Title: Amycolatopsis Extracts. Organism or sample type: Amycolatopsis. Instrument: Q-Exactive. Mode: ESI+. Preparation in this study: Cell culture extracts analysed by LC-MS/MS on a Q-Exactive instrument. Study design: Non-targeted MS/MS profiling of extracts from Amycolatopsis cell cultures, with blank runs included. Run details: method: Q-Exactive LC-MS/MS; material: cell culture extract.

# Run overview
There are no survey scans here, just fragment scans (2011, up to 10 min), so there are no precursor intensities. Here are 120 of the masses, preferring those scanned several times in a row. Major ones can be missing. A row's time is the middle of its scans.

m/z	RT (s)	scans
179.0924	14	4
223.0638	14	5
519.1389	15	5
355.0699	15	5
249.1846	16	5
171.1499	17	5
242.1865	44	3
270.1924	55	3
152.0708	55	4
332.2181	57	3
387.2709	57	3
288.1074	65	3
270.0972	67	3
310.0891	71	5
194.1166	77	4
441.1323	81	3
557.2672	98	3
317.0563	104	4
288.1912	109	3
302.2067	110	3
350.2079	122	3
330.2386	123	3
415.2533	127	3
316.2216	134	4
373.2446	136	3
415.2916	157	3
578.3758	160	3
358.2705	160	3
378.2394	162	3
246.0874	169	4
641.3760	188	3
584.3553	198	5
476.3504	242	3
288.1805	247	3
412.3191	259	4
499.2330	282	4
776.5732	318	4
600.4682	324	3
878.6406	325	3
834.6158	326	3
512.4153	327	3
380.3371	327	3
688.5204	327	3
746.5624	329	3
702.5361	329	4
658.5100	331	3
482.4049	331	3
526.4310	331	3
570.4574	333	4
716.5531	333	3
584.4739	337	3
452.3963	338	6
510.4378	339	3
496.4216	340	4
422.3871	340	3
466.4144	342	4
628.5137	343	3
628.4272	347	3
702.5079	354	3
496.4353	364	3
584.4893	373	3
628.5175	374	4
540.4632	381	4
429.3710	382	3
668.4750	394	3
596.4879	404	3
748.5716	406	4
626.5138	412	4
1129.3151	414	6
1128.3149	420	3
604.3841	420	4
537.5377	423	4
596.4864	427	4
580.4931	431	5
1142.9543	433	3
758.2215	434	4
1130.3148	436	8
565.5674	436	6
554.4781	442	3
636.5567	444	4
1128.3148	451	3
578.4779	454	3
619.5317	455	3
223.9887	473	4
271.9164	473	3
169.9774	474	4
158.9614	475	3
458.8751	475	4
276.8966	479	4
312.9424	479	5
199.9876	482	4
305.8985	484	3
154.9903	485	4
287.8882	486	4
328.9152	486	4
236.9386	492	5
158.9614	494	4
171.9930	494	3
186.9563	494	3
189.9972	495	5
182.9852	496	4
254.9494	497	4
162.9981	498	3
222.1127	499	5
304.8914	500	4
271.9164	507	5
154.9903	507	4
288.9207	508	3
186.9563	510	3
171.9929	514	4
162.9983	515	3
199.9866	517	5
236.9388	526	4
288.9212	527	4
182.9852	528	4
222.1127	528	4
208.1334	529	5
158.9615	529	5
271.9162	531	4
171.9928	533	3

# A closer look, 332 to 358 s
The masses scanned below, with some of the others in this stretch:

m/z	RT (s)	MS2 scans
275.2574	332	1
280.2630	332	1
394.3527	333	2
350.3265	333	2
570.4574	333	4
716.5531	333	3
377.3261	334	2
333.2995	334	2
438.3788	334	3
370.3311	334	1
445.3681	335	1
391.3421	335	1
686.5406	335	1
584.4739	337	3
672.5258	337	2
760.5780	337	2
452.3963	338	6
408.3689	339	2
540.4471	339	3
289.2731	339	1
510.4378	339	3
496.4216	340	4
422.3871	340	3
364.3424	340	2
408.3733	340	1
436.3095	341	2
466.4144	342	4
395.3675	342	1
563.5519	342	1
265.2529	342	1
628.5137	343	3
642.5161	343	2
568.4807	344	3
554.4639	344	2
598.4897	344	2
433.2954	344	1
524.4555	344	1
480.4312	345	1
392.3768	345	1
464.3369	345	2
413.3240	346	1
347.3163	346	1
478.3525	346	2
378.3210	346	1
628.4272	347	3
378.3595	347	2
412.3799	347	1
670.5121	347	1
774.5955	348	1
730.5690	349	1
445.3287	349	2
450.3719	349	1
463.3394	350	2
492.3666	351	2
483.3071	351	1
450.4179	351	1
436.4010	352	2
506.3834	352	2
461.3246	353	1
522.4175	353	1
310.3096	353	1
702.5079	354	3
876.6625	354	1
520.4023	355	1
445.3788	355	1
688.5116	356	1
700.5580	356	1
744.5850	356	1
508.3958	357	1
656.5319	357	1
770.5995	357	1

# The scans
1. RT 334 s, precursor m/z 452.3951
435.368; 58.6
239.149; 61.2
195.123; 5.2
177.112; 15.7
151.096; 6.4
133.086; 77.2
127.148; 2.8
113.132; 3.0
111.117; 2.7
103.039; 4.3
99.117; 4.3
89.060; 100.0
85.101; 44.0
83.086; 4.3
[M+NH4]+ of C24H50O6; probably CCCCCCCCCCCCCCOCCOCCOCCOCCOCCO or a near isomer.
Peaks: 83.086 = C6H11+; 85.101 = C6H13+; 99.117 = C7H15+; 103.039 = C4H7O3+; 151.096 = C6H15O4+; 195.123 = C8H19O5+; 239.149 = C10H23O6+; 435.368 = C24H51O6+ (loss of NH3)

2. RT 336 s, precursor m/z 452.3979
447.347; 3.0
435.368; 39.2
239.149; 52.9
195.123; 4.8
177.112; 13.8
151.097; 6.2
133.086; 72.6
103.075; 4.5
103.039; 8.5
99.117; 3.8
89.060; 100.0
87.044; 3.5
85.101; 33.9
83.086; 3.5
[M+NH4]+ of C24H50O6; probably CCCCCCCCCCCCCCOCCOCCOCCOCCOCCO or a near isomer. Class: Organooxygen compounds.
Peaks: 85.101 = C6H13+; 103.039 = C4H7O3+; 103.075 = C5H11O2+; 151.097 = C6H15O4+; 195.123 = C8H19O5+; 239.149 = C10H23O6+; 435.368 = C24H51O6+ (loss of NH3)

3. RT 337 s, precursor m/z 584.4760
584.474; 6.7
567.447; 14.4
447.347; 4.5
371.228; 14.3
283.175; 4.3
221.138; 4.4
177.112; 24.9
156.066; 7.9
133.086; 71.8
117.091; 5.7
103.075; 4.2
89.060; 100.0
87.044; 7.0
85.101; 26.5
Tentatively CCCCCCCCCCCCCCOCCOCCOCCOCCOCCOCCOCCOCCO or a related isomer (C30H62O9, [M+NH4]+). Class: Organooxygen compounds.
Peaks: 85.101 = C6H13+; 87.044 = C4H7O2+; 89.060 = C4H9O2+; 103.075 = C5H11O2+; 117.091 = C6H13O2+; 133.086 = C6H13O3+; 156.066 = C7H10NO3+; 177.112 = C8H17O4+; 221.138 = C10H21O5+; 283.175 = C12H27O7+; 371.228 = C16H35O9+; 567.447 = C30H63O9+ (loss of NH3); 584.474 = C30H66NO9+ (precursor)

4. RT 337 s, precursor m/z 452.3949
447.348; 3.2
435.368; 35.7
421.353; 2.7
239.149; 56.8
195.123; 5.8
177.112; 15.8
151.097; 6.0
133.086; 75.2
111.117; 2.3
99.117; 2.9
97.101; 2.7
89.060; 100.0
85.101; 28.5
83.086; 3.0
[M+NH4]+ of C24H50O6; probably CCCCCCCCCCCCCCOCCOCCOCCOCCOCCO or a near isomer. Class: Organooxygen compounds.
Peaks: 85.101 = C6H13+; 151.097 = C6H15O4+; 195.123 = C8H19O5+; 239.149 = C10H23O6+; 435.368 = C24H51O6+ (loss of NH3)

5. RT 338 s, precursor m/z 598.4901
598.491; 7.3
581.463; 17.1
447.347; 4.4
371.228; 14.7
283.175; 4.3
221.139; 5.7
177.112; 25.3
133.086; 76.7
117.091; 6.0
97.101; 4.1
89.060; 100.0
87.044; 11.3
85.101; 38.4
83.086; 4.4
Tentatively CCCCCCCCCCCCCCCOCCOCCOCCOCCOCCOCCOCCOCCO or a related isomer (C31H64O9, [M+NH4]+).
Peaks: 83.086 = C6H11+; 85.101 = C6H13+; 87.044 = C4H7O2+; 97.101 = C7H13+; 117.091 = C6H13O2+; 283.175 = C12H27O7+; 371.228 = C16H35O9+; 581.463 = C31H65O9+ (loss of NH3); 598.491 = C31H68NO9+ (precursor)

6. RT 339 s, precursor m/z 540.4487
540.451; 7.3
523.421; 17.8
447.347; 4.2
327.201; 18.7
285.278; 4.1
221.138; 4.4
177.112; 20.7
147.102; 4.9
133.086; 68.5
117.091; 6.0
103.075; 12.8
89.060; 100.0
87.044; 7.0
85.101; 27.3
Tentatively CCCCCCCCCCCCCCOCCOCCOCCOCCOCCOCCOCCO or a related isomer (C28H58O8, [M+NH4]+).
Peaks: 85.101 = C6H13+; 87.044 = C4H7O2+; 103.075 = C5H11O2+; 117.091 = C6H13O2+; 147.102 = C7H15O3+; 285.278 = C18H37O2+; 327.201 = C14H31O8+; 523.421 = C28H59O8+ (loss of NH3); 540.451 = C28H62NO8+ (precursor)

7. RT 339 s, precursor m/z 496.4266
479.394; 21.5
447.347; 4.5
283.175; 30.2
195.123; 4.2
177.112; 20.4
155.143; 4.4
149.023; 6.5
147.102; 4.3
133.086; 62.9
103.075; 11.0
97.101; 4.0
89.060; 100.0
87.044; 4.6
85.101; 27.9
Small ions: 103.075 C5H11O2+, 89.060 C4H9O2+, 85.101 C6H13+. No formula scored well. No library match.

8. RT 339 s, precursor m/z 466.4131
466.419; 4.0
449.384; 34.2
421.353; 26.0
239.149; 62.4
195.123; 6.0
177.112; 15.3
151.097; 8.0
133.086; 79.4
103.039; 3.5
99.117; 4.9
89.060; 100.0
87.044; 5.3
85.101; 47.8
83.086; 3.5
Small ions: 89.060 C4H9O2+, 87.044 C4H7O2+, 85.101 C6H13+. No formula scored well. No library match.

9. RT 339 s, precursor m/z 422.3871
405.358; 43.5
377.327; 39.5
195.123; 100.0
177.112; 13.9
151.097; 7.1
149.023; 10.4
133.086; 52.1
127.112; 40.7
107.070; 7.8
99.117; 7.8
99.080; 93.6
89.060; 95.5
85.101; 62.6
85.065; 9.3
Small ions: 107.070 C4H11O3+, 99.117 C7H15+, 99.080 C6H11O+, 89.060 C4H9O2+, 85.101 C6H13+, 85.065 C5H9O+. No formula scored well. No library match.

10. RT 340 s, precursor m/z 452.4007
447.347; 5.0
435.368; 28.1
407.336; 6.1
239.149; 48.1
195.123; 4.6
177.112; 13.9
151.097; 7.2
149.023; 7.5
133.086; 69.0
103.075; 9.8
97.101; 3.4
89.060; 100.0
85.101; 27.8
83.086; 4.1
Small ions: 103.075 C5H11O2+, 89.060 C4H9O2+, 85.101 C6H13+. No formula scored well. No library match.

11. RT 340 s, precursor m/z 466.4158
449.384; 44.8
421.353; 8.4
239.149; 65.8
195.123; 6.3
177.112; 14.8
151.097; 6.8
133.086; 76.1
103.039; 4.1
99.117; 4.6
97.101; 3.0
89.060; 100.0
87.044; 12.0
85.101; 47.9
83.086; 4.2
Small ions: 89.060 C4H9O2+, 87.044 C4H7O2+, 85.101 C6H13+. No formula scored well. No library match.

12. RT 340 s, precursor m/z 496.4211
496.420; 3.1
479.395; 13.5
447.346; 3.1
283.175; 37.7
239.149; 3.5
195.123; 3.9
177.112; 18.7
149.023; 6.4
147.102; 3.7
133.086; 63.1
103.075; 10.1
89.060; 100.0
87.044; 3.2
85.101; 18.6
Likely formula C26H54O7 ([M+NH4]+, ion C26H58NO7+).
Peaks: 85.101 = C6H13+; 103.075 = C5H11O2+; 283.175 = C12H27O7+; 479.395 = C26H55O7+ (loss of NH3); 496.420 = C26H58NO7+ (precursor)

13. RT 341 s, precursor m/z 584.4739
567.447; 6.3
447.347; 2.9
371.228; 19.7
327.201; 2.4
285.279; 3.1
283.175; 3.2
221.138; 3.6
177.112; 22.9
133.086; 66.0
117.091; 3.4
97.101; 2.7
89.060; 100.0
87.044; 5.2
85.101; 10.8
Tentatively CCCCCCCCCCCCCCOCCOCCOCCOCCOCCOCCOCCOCCO or a related isomer (C30H62O9, [M+NH4]+). Class: Organooxygen compounds.
Peaks: 85.101 = C6H13+; 87.044 = C4H7O2+; 89.060 = C4H9O2+; 133.086 = C6H13O3+; 177.112 = C8H17O4+; 371.228 = C16H35O9+; 567.447 = C30H63O9+ (loss of NH3)

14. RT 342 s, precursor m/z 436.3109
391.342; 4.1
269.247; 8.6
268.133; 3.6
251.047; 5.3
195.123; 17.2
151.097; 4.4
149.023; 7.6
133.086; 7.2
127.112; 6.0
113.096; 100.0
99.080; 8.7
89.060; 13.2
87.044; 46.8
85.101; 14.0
Small ions: 133.086 C6H13O3+, 113.096 C7H13O+, 99.080 C6H11O+, 89.060 C4H9O2+, 87.044 C4H7O2+, 85.101 C6H13+. No formula scored well. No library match.

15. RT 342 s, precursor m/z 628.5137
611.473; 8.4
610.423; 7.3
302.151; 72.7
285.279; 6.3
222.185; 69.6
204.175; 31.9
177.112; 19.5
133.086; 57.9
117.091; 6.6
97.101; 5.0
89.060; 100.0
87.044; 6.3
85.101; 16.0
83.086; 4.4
Small ions: 89.060 C4H9O2+, 87.044 C4H7O2+, 85.101 C6H13+. No formula scored well. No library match.

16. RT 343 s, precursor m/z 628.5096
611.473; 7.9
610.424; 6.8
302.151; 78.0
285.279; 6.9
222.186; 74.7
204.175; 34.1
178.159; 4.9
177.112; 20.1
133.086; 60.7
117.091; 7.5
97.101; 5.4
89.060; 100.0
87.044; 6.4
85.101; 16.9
Small ions: 133.086 C6H13O3+, 117.091 C6H13O2+, 97.101 C7H13+, 89.060 C4H9O2+, 87.044 C4H7O2+, 85.101 C6H13+. No formula scored well. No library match.

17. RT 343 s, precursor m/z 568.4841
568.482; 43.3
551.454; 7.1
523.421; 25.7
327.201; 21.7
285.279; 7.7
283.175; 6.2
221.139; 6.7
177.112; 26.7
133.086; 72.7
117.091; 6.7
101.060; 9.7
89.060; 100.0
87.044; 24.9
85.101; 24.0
Small ions: 133.086 C6H13O3+, 117.091 C6H13O2+, 89.060 C4H9O2+, 87.044 C4H7O2+, 85.101 C6H13+. No formula scored well. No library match.

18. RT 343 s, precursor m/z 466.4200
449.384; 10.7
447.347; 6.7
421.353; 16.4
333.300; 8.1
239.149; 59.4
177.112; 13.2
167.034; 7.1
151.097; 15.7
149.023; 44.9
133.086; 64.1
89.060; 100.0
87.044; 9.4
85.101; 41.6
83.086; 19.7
Small ions: 133.086 C6H13O3+, 89.060 C4H9O2+, 87.044 C4H7O2+, 85.101 C6H13+, 83.086 C6H11+. No formula scored well. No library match.

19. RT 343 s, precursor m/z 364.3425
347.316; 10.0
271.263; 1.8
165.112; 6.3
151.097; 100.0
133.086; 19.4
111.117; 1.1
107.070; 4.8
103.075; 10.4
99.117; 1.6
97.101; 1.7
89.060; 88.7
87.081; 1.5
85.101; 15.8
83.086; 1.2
Tentatively 2-[2-(2-tetradecoxyethoxy)ethoxy]ethanol, CCCCCCCCCCCCCCOCCOCCOCCO or a related isomer (C20H42O4, [M+NH4]+).
Peaks: 85.101 = C6H13+; 103.075 = C5H11O2+; 107.070 = C4H11O3+; 151.097 = C6H15O4+; 165.112 = C7H17O4+ (loss of C13H29N); 347.316 = C20H43O4+ (loss of NH3)

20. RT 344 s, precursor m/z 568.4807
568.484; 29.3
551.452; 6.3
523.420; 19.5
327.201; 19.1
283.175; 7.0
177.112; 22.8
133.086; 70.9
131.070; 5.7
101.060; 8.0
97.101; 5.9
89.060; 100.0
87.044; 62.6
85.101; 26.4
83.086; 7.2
Tentatively CCCCCCCCCCCCCCCCOCCOCCOCCOCCOCCOCCOCCO or a related isomer (C30H62O8, [M+NH4]+). This scan alone may not settle the call.
Peaks: 83.086 = C6H11+; 85.101 = C6H13+; 87.044 = C4H7O2+; 97.101 = C7H13+; 101.060 = C5H9O2+; 131.070 = C6H11O3+; 283.175 = C12H27O7+; 327.201 = C14H31O8+; 523.420 = C28H59O8+ (loss of C2H7N); 551.452 = C30H63O8+ (loss of NH3); 568.484 = C30H66NO8+ (precursor)

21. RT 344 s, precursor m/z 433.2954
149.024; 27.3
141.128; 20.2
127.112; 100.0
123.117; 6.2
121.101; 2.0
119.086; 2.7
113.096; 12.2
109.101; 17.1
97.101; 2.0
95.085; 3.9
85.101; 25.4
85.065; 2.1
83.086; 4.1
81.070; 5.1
Ion formula probably C26H41O5+. This ion alone may not settle the call.
Peaks: 81.070 = C6H9+; 83.086 = C6H11+; 85.101 = C6H13+; 109.101 = C8H13+; 113.096 = C7H13O+; 123.117 = C9H15+; 127.112 = C8H15O+; 141.128 = C9H17O+; 149.024 = C8H5O3+

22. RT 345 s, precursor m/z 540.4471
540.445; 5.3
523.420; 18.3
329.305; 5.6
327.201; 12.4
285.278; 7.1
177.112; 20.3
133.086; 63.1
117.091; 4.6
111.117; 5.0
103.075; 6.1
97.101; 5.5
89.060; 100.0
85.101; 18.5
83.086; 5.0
Tentatively CCCCCCCCCCCCCCOCCOCCOCCOCCOCCOCCOCCO or a related isomer (C28H58O8, [M+NH4]+).
Peaks: 83.086 = C6H11+; 85.101 = C6H13+; 97.101 = C7H13+; 103.075 = C5H11O2+; 111.117 = C8H15+; 117.091 = C6H13O2+; 285.278 = C18H37O2+; 327.201 = C14H31O8+; 523.420 = C28H59O8+ (loss of NH3); 540.445 = C28H62NO8+ (precursor)

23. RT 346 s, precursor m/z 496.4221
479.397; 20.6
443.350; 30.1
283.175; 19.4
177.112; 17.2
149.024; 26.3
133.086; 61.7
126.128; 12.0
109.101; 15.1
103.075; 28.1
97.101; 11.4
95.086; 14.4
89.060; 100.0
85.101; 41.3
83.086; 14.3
Tentatively 3,6,9,12,15,18-Hexaoxadotriacontan-1-ol, CCCCCCCCCCCCCCOCCOCCOCCOCCOCCOCCO or a related isomer (C26H54O7, [M+NH4]+).
Peaks: 83.086 = C6H11+; 85.101 = C6H13+; 95.086 = C7H11+; 97.101 = C7H13+; 103.075 = C5H11O2+; 109.101 = C8H13+; 283.175 = C12H27O7+; 479.397 = C26H55O7+ (loss of NH3)

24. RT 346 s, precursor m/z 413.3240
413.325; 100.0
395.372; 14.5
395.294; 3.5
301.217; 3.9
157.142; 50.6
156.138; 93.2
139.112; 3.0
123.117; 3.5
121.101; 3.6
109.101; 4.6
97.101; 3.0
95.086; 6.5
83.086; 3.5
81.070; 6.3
The ion is C22H46NaO5+. This ion alone may not settle the call. Much of the strong signal is not assigned to this ion.

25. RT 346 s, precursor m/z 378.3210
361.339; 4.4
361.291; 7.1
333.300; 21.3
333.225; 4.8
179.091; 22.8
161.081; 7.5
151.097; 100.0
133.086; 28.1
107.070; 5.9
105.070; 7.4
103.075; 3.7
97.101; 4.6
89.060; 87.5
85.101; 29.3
Likely formula C20H40O5 ([M+NH4]+, ion C20H44NO5+).
Chance of each structure for C20H40O5 [M+NH4]+: 0.18 CCCCCCCCCCCCCOCCOCCOCCOC=O (in silico); 0.82 other
Peaks: 85.101 = C6H13+; 97.101 = C7H13+; 105.070 = C8H9+; 107.070 = C4H11O3+; 151.097 = C6H15O4+; 161.081 = C7H13O4+; 179.091 = C7H15O5+ (loss of C13H29N); 333.300 = C19H41O4+ (loss of CH3NO)

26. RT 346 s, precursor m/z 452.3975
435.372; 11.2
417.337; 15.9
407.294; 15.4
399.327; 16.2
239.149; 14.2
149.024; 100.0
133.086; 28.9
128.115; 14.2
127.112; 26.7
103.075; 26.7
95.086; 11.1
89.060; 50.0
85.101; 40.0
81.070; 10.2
Likely formula C24H50O6 ([M+NH4]+, ion C24H54NO6+). Class: Organooxygen compounds.
Peaks: 81.070 = C6H9+; 85.101 = C6H13+; 95.086 = C7H11+; 103.075 = C5H11O2+; 127.112 = C8H15O+; 239.149 = C10H23O6+

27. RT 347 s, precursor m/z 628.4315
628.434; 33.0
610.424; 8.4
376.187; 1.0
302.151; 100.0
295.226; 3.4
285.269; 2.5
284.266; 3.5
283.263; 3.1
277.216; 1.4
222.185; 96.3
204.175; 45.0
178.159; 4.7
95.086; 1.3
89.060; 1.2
Tentative formulas, best first: C32H64NNaO7P+, score 0.69; C36H58N3O6+, score 0.19. If right, neutral C32H64NO7P, [M+Na]+. Assuming C32H64NNaO7P+: assigned ions: 610.424 C32H62NNaO6P+, 222.185 C14H24NO+, 204.175 C14H22N+, 178.159 C12H20N+. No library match.

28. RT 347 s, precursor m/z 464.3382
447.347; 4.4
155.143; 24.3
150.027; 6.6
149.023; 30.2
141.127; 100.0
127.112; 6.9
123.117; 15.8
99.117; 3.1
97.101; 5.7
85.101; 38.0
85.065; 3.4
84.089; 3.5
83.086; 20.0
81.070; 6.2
Small ions: 123.117 C9H15+, 97.101 C7H13+, 85.101 C6H13+, 83.086 C6H11+, 81.070 C6H9+. No formula scored well. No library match.

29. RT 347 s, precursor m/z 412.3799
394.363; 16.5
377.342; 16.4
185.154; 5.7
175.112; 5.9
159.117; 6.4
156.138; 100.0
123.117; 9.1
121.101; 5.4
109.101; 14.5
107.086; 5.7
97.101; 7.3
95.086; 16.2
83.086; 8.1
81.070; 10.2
Ion formula probably C25H50NO3+.
Peaks: 81.070 = C6H9+; 83.086 = C6H11+; 95.086 = C7H11+; 97.101 = C7H13+; 107.086 = C8H11+; 109.101 = C8H13+; 121.101 = C9H13+; 123.117 = C9H15+; 156.138 = C9H18NO+; 159.117 = C12H15+; 175.112 = C12H15O+; 185.154 = C11H21O2+; 377.342 = C25H45O2+ (loss of H2O + NH3)

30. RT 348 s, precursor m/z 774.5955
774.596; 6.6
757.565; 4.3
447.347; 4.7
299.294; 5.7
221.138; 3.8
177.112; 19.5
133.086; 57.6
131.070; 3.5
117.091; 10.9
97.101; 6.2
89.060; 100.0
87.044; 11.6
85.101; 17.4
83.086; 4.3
Likely formula C39H80O13 ([M+NH4]+, ion C39H84NO13+).
Chance of each structure for C39H80O13 [M+NH4]+: 0.49 CCCCCCCCCCCCCCCOCCOCCOCCOCCOCCOCCOCCOCCOCCOCCOCCOCCO; 0.51 other
Peaks: 83.086 = C6H11+; 85.101 = C6H13+; 87.044 = C4H7O2+; 89.060 = C4H9O2+; 97.101 = C7H13+; 117.091 = C6H13O2+; 133.086 = C6H13O3+; 177.112 = C8H17O4+; 299.294 = C19H39O2+; 757.565 = C39H81O13+ (loss of NH3); 774.596 = C39H84NO13+ (precursor)

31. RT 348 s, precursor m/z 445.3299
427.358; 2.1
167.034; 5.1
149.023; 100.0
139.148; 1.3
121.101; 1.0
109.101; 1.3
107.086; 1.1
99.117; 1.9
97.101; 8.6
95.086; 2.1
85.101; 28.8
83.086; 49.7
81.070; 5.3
Tentative formulas, best first: C28H45O4+, score 0.51. Assuming C28H45O4+: assigned ions: 167.034 C8H7O4+, 149.023 C8H5O3+, 97.101 C7H13+, 85.101 C6H13+, 83.086 C6H11+, 81.070 C6H9+. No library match. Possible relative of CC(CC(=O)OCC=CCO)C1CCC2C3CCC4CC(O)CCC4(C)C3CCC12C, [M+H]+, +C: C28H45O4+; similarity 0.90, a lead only.

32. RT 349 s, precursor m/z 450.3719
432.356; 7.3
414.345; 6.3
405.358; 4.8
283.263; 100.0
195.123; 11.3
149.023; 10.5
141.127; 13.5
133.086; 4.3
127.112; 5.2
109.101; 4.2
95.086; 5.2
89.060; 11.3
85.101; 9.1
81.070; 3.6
Small ions: 127.112 C8H15O+, 95.086 C7H11+, 89.060 C4H9O2+, 85.101 C6H13+. No formula scored well. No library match.

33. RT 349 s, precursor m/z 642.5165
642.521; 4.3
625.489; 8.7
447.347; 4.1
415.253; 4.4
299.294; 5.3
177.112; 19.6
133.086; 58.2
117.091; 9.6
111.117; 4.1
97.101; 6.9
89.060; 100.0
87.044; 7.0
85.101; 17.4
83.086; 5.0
Tentatively CCCCCCCCCCCCCCCOCCOCCOCCOCCOCCOCCOCCOCCOCCO or a related isomer (C33H68O10, [M+NH4]+).
Peaks: 83.086 = C6H11+; 85.101 = C6H13+; 87.044 = C4H7O2+; 89.060 = C4H9O2+; 97.101 = C7H13+; 111.117 = C8H15+; 117.091 = C6H13O2+; 133.086 = C6H13O3+; 177.112 = C8H17O4+; 299.294 = C19H39O2+; 415.253 = C18H39O10+; 625.489 = C33H69O10+ (loss of NH3); 642.521 = C33H72NO10+ (precursor)

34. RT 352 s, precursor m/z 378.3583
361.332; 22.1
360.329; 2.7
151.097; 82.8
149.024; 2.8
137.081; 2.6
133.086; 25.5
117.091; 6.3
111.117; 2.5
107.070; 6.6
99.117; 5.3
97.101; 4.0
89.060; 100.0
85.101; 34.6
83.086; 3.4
Tentatively 2-[2-(2-pentadecoxyethoxy)ethoxy]ethanol, CCCCCCCCCCCCCCCOCCOCCOCCO or a related isomer (C21H44O4, [M+NH4]+). Class: Organooxygen compounds.
Peaks: 85.101 = C6H13+; 99.117 = C7H15+; 107.070 = C4H11O3+; 117.091 = C6H13O2+; 151.097 = C6H15O4+; 361.332 = C21H45O4+ (loss of NH3)

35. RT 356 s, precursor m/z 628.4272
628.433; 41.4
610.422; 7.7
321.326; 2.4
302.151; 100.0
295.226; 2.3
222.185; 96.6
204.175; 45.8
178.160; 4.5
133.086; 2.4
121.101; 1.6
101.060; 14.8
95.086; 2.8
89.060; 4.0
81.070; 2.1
Small ions: 101.060 C5H9O2+. No formula scored well. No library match.

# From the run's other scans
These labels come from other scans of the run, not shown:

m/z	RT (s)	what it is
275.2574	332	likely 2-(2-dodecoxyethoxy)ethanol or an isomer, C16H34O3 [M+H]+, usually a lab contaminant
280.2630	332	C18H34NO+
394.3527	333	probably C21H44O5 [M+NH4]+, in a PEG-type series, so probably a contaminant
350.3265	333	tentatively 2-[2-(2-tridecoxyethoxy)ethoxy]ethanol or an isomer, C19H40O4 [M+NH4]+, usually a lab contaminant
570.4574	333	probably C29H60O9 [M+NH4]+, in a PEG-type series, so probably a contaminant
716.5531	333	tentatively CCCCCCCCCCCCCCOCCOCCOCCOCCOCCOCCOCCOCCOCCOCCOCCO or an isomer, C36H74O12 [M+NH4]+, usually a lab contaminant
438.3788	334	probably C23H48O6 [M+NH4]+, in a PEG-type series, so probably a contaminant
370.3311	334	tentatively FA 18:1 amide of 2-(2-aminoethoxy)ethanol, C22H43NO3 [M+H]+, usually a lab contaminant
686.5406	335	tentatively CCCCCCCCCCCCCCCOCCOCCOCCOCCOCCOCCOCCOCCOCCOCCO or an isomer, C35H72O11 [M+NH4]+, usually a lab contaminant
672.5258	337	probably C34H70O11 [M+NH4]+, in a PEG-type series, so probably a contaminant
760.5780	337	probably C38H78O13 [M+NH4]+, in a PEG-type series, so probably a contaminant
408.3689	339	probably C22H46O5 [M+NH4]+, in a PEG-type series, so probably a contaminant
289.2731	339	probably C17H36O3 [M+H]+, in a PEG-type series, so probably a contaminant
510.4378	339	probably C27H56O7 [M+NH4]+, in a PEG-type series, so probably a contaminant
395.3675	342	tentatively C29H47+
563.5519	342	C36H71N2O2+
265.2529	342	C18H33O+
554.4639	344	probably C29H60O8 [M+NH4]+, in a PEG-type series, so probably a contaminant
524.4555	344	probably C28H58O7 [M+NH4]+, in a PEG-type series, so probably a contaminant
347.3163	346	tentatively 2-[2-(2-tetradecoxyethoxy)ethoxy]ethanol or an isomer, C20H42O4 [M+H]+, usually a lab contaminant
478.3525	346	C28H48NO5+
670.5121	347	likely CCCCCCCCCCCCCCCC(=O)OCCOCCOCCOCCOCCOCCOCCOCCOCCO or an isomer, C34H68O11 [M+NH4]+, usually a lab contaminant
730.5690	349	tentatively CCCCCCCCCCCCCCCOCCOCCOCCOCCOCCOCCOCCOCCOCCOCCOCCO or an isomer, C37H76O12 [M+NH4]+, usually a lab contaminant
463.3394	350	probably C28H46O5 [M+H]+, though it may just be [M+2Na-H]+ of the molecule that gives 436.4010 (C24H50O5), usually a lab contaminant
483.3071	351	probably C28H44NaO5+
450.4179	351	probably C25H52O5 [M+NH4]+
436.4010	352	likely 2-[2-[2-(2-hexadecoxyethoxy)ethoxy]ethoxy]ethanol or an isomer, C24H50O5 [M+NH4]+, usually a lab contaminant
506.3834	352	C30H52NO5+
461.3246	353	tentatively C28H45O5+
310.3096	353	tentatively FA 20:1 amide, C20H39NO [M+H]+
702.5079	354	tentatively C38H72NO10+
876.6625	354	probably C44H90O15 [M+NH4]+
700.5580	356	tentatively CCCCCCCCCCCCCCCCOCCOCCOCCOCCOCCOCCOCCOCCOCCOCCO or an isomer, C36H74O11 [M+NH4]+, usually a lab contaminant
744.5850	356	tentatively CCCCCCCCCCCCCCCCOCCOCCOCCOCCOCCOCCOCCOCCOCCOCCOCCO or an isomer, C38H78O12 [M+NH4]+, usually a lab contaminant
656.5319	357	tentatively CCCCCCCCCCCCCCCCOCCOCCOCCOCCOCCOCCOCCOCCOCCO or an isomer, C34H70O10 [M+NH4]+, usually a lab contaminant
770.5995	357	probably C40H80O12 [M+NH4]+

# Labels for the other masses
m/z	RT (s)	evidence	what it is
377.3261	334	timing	probably [M+H]+ of the molecule that gives 394.3527 (C21H44O5), in a PEG-type series, so probably a contaminant
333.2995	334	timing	probably [M+H]+ of the molecule that gives 350.3265 (tentatively 2-[2-(2-tridecoxyethoxy)ethoxy]ethanol or an isomer), usually a lab contaminant
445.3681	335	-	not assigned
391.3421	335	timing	probably [M+H]+ of the molecule that gives 408.3689 (C22H46O5), in a PEG-type series, so probably a contaminant
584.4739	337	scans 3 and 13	tentatively CCCCCCCCCCCCCCOCCOCCOCCOCCOCCOCCOCCOCCO or an isomer, C30H62O9 [M+NH4]+, usually a lab contaminant
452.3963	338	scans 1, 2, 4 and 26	likely CCCCCCCCCCCCCCOCCOCCOCCOCCOCCO or an isomer, C24H50O6 [M+NH4]+, usually a lab contaminant
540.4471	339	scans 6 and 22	tentatively CCCCCCCCCCCCCCOCCOCCOCCOCCOCCOCCOCCO or an isomer, C28H58O8 [M+NH4]+, usually a lab contaminant
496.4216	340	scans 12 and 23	tentatively 3,6,9,12,15,18-Hexaoxadotriacontan-1-ol or an isomer, C26H54O7 [M+NH4]+, usually a lab contaminant
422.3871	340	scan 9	not assigned
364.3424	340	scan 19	tentatively 2-[2-(2-tetradecoxyethoxy)ethoxy]ethanol or an isomer, C20H42O4 [M+NH4]+, usually a lab contaminant
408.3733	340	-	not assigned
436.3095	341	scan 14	not assigned
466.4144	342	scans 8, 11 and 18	not assigned
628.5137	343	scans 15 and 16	not assigned
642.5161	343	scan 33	tentatively CCCCCCCCCCCCCCCOCCOCCOCCOCCOCCOCCOCCOCCOCCO or an isomer, C33H68O10 [M+NH4]+, usually a lab contaminant
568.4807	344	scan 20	tentatively CCCCCCCCCCCCCCCCOCCOCCOCCOCCOCCOCCOCCO or an isomer, C30H62O8 [M+NH4]+, usually a lab contaminant
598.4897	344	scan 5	tentatively CCCCCCCCCCCCCCCOCCOCCOCCOCCOCCOCCOCCOCCO or an isomer, C31H64O9 [M+NH4]+, usually a lab contaminant
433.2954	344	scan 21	tentatively C26H41O5+
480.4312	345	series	probably a PEG-type polymer or detergent, one of a series 44.026 Da apart in neutral mass
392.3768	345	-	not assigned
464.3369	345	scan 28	not assigned
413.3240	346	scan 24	probably C22H46NaO5+ (the spectrum may be mixed)
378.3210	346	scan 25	probably C20H40O5 [M+NH4]+
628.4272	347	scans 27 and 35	not assigned
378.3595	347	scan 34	tentatively 2-[2-(2-pentadecoxyethoxy)ethoxy]ethanol or an isomer, C21H44O4 [M+NH4]+, usually a lab contaminant
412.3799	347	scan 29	tentatively C25H50NO3+
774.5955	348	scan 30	probably C39H80O13 [M+NH4]+, in a PEG-type series, so probably a contaminant
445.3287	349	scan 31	not assigned
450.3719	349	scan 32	not assigned
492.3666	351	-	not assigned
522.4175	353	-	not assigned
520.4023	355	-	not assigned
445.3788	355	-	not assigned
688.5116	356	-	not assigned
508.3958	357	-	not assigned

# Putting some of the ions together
- At 333 s, 2 masses probably come from one molecule, C21H44O5, in a PEG-type series, so probably a contaminant: 394.3527 [M+NH4]+ and 377.3261 [M+H]+.
- At 333 s, 2 masses probably come from one molecule, tentatively 2-[2-(2-tridecoxyethoxy)ethoxy]ethanol or an isomer (C19H40O4), usually a lab contaminant: 350.3265 [M+NH4]+ and 333.2995 [M+H]+.
- At 339 s, 2 masses probably come from one molecule, C22H46O5, in a PEG-type series, so probably a contaminant: 408.3689 [M+NH4]+ and 391.3421 [M+H]+.